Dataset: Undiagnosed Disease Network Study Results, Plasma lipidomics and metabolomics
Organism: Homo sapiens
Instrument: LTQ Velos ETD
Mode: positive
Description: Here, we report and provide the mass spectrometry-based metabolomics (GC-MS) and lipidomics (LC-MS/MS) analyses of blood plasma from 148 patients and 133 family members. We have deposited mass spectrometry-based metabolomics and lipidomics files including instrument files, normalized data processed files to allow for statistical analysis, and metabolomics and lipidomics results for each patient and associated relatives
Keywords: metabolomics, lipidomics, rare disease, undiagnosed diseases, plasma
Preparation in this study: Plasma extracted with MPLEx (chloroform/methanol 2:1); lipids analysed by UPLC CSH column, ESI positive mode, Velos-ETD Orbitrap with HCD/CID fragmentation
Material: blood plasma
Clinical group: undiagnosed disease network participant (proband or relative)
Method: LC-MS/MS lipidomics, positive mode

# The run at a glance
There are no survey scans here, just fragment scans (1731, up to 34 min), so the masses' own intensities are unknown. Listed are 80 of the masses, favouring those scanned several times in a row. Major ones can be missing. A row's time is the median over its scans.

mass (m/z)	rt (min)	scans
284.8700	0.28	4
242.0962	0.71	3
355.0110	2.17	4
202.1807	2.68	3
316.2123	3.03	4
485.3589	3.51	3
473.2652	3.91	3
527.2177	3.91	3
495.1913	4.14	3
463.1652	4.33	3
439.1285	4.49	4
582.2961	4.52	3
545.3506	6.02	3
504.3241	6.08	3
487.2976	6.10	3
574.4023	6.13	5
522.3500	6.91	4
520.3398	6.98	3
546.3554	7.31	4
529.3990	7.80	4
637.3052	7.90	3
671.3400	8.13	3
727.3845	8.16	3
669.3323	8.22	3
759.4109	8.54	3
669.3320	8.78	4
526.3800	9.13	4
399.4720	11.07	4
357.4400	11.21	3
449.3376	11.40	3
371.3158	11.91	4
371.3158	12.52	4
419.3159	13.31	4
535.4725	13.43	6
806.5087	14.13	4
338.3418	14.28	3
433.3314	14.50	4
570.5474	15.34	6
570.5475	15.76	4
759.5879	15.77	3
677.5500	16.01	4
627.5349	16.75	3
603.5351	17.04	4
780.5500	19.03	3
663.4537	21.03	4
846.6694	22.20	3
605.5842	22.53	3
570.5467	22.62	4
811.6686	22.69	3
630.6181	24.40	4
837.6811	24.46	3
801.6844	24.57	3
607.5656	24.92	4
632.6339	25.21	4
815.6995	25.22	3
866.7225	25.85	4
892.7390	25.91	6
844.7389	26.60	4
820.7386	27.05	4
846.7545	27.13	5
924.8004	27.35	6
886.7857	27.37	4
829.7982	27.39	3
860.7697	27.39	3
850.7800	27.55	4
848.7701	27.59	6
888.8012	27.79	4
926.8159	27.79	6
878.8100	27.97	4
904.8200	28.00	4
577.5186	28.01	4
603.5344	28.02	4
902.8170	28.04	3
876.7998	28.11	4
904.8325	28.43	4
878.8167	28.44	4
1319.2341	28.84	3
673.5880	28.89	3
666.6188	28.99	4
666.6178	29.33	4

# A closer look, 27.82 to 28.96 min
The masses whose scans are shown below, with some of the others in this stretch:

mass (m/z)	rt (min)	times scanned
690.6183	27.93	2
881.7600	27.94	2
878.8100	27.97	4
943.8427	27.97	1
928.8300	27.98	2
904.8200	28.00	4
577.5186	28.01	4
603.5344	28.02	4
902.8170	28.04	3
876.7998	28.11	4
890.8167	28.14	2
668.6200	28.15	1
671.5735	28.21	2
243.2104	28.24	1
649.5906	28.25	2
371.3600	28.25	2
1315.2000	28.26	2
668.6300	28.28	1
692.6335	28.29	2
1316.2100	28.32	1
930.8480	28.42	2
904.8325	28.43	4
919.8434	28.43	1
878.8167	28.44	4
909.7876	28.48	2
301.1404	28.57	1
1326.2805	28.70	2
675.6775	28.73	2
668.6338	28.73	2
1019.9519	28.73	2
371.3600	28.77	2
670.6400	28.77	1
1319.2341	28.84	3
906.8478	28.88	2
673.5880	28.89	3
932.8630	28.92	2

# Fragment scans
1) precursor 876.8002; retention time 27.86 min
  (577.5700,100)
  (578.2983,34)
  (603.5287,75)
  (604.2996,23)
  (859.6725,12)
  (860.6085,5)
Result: Best ion formula, uncertain: C55H106NO6+. Much of the strong signal is not assigned to this ion.

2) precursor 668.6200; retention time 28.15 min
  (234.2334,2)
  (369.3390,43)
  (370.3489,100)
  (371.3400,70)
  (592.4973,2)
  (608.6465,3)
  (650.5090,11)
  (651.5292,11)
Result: Best ion formula, uncertain: C41H82NO5+. A better scan would help confirm this.

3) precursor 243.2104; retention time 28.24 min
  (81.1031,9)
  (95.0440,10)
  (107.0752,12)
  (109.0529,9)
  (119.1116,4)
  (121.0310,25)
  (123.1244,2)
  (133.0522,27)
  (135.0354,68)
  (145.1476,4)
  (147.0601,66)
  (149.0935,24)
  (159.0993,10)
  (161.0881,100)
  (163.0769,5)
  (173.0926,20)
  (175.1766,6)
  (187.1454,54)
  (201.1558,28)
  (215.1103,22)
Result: The ion is C18H27+. A better scan would help confirm this. Much of the strong signal is not assigned to this ion.

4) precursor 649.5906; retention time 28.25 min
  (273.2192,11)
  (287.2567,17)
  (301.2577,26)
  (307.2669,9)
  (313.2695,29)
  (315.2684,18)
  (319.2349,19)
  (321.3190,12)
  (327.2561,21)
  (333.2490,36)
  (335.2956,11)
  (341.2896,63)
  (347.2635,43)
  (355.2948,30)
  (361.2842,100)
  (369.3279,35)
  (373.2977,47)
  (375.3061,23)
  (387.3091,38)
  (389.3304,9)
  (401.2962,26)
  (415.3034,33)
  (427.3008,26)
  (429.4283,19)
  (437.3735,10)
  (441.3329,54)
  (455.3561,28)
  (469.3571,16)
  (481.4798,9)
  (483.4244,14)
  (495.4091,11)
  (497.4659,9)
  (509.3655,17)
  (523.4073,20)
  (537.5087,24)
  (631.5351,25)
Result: Best ion formula, uncertain: C45H77O2+. A better scan would help confirm this. Much of the strong signal is not assigned to this ion.

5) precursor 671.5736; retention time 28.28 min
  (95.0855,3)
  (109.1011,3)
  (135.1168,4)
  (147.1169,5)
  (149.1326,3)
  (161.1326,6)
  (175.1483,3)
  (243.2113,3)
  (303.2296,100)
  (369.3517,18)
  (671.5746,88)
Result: C45H76O2, [M+Na]+: CE 18:2 or an isomer (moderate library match).
Annotated peaks: 671.5746 = precursor | 369.3517 = C27H45+ | 303.2296 = C18H32NaO2+ | 161.1326 = C12H17+

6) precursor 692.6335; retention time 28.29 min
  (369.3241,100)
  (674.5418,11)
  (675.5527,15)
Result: Best ion formula, uncertain: C47H82NO2+. Another ion of the same compound would help confirm this. Much of the strong signal is not assigned to this ion.

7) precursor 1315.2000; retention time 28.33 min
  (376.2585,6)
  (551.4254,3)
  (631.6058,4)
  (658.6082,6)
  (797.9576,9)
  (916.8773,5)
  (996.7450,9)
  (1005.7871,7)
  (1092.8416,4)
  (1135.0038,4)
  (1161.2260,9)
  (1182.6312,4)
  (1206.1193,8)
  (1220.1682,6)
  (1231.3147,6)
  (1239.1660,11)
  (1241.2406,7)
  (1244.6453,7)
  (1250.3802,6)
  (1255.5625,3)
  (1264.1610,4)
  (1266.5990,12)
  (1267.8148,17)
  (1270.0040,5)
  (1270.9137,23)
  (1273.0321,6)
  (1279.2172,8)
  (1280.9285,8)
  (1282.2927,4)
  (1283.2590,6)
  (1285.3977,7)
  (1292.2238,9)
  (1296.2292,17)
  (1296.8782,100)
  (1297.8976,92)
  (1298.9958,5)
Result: The ion is C90H156NO4+. Another ion of the same compound would help confirm this. Much of the strong signal is not assigned to this ion.

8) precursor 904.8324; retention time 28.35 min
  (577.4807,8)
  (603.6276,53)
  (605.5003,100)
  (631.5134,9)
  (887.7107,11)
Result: Best ion formula, uncertain: C57H110NO6+.
Annotated peaks: 605.5003 = C37H67NO5+•

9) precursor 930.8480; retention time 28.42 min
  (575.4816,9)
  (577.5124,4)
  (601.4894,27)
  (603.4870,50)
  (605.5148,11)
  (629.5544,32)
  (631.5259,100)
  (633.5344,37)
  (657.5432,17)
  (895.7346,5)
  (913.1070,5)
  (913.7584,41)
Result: The ion is C59H112NO6+.

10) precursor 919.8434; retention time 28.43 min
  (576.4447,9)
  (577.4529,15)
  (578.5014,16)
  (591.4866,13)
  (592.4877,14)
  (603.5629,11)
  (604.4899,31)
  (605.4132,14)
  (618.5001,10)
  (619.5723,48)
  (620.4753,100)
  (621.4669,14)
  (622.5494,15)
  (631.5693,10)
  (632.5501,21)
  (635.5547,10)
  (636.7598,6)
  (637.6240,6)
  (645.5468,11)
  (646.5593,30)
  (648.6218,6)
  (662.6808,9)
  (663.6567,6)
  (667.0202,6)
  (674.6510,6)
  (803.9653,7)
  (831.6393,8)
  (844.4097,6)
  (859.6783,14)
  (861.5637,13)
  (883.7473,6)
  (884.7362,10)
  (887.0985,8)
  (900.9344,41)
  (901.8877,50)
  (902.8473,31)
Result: Best ion formula, uncertain: C57H111N2O6+. Another ion of the same compound would help confirm this.

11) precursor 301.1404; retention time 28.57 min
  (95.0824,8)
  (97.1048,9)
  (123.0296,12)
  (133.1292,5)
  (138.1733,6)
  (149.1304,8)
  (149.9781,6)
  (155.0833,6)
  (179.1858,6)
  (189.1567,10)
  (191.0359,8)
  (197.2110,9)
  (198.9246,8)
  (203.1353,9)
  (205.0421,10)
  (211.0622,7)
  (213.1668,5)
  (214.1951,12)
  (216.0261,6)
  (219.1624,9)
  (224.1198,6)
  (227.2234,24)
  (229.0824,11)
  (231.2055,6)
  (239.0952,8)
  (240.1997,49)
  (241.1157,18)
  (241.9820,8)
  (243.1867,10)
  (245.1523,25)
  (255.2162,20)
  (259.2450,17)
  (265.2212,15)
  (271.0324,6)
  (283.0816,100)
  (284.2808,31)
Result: Best ion formula, uncertain: C16H22NaO4+. A better scan would help confirm this. Much of the strong signal is not assigned to this ion.

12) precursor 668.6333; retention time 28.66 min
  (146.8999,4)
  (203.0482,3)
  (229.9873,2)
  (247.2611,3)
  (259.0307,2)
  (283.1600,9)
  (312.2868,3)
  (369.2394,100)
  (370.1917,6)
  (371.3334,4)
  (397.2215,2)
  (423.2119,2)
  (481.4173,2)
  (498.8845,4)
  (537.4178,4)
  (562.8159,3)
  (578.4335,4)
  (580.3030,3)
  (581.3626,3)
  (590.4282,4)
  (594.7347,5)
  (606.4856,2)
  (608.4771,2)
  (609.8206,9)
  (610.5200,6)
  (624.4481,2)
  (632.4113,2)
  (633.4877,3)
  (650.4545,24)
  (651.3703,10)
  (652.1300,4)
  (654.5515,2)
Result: Best ion formula, uncertain: C45H82NO2+. A better scan would help confirm this. Much of the strong signal is not assigned to this ion.

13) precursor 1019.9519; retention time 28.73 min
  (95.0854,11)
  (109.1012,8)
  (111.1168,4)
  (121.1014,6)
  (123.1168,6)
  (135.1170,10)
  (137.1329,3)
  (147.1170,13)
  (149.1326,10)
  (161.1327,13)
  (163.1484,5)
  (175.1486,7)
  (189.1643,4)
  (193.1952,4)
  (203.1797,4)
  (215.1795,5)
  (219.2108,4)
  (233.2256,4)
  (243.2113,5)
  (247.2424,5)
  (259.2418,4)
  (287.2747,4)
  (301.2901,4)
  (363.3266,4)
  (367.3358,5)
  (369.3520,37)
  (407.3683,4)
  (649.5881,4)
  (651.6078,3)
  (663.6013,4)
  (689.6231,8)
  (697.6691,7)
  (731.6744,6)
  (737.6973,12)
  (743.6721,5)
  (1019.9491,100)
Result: C72H123O2+; most likely C72H122O2 as [M+H]+. No structure assigned. A better scan would help confirm this.
Chance of each structure for C72H122O2 [M+H]+: CC(C)CCCC(C)C1CCC2C3CC=C4CC(CCCCCCCCC=CCCCCCCCC(=O)OC5CCC6(C)C(=CCC7C6CCC6(C)C(C(C)CCCC(C)C)CCC76)C5)CCC4(C)C3CCC12C: 0.25 | other: 0.75
Annotated peaks: 1019.9491 = precursor | 743.6721 = C52H87O2+ | 737.6973 = C54H89+ | 689.6231 = C48H81O2+ | 651.6078 = C45H79O2+ | 407.3683 = C30H47+ | 369.3520 = C27H45+ | 367.3358 = C27H43+ | 363.3266 = C24H43O2+ | 301.2901 = C22H37+ | 259.2418 = C19H31+ | 247.2424 = C18H31+ | 243.2113 = C18H27+ | 233.2256 = C17H29+ | 219.2108 = C16H27+ | 215.1795 = C16H23+ | 203.1797 = C15H23+ | 193.1952 = C14H25+ | 189.1643 = C14H21+ | 175.1486 = C13H19+ | 163.1484 = C12H19+ | 161.1327 = C12H17+ | 149.1326 = C11H17+ | 147.1170 = C11H15+ | 137.1329 = C10H17+ | 135.1170 = C10H15+ | 123.1168 = C9H15+ | 121.1014 = C9H13+ | 111.1168 = C8H15+ | 109.1012 = C8H13+ | 95.0854 = C7H11+

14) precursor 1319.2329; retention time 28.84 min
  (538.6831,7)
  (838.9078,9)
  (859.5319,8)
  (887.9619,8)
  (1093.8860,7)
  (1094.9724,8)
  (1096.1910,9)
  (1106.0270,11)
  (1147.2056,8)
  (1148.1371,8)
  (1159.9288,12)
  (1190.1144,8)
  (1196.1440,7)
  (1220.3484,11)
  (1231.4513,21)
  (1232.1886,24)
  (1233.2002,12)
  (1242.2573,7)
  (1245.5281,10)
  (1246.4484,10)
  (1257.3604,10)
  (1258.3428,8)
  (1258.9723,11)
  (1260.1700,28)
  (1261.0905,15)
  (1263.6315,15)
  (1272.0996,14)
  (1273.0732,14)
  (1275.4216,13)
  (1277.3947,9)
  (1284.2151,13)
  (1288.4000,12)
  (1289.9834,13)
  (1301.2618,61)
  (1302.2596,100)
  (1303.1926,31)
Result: Best ion formula, uncertain: C90H160NO4+. Another ion of the same compound would help confirm this.

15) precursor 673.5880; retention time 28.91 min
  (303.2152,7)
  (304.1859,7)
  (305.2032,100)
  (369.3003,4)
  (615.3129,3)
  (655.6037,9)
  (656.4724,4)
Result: The ion is C45H78NaO2+. A better scan would help confirm this. Much of the strong signal is not assigned to this ion.

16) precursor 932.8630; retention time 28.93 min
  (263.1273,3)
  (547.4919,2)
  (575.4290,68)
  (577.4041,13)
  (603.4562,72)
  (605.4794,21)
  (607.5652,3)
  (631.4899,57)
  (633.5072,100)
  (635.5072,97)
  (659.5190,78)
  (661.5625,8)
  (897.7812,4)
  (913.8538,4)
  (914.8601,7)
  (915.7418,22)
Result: Best ion formula, uncertain: C59H114NO6+. Much of the strong signal is not assigned to this ion.

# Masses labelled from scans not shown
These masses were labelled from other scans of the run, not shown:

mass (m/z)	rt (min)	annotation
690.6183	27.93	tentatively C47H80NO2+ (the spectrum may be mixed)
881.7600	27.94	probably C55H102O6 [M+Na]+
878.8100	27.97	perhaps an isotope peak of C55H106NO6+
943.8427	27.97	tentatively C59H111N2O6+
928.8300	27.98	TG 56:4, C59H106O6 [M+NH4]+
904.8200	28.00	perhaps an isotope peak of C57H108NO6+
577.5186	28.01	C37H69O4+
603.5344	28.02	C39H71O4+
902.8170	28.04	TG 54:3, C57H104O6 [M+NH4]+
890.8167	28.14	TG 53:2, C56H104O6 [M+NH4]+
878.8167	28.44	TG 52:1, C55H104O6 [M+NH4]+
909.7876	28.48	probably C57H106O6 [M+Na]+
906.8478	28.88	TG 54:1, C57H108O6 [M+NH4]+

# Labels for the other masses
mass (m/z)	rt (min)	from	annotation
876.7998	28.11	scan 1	tentatively C55H106NO6+ (the spectrum may be mixed)
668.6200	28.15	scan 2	tentatively C41H82NO5+
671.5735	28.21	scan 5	tentatively CE 18:2 or an isomer, C45H76O2 [M+Na]+
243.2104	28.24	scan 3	probably C18H27+ (the spectrum may be mixed)
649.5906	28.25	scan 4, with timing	probably [M+H]+ of the molecule that gives 671.5735 (tentatively CE 18:2 or an isomer)
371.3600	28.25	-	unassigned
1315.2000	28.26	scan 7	probably C90H156NO4+ (the spectrum may be mixed)
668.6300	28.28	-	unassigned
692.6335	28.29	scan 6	tentatively C47H82NO2+ (the spectrum may be mixed)
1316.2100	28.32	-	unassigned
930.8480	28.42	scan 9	probably C59H112NO6+
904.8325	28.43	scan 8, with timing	probably [M+NH4]+ of the molecule that gives 909.7876 (C57H106O6)
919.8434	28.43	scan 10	tentatively C57H111N2O6+
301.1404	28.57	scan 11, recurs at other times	tentatively C16H22NaO4+ (the spectrum may be mixed) (perhaps background, or a peak's tail)
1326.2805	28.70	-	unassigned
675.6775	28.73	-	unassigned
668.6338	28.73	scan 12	tentatively C45H82NO2+ (the spectrum may be mixed)
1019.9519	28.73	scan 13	probably C72H122O2 [M+H]+
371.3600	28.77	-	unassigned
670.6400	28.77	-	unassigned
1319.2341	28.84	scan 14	tentatively C90H160NO4+
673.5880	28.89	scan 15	probably C45H78NaO2+ (the spectrum may be mixed)
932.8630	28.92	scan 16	tentatively C59H114NO6+ (the spectrum may be mixed)

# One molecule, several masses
- At 28.21 min, 2 masses probably come from one molecule, tentatively CE 18:2 or an isomer (C45H76O2): 671.5735 [M+Na]+ and 649.5906 [M+H]+.
- At 28.48 min, 2 masses probably come from one molecule, C57H106O6: 909.7876 [M+Na]+ and 904.8325 [M+NH4]+.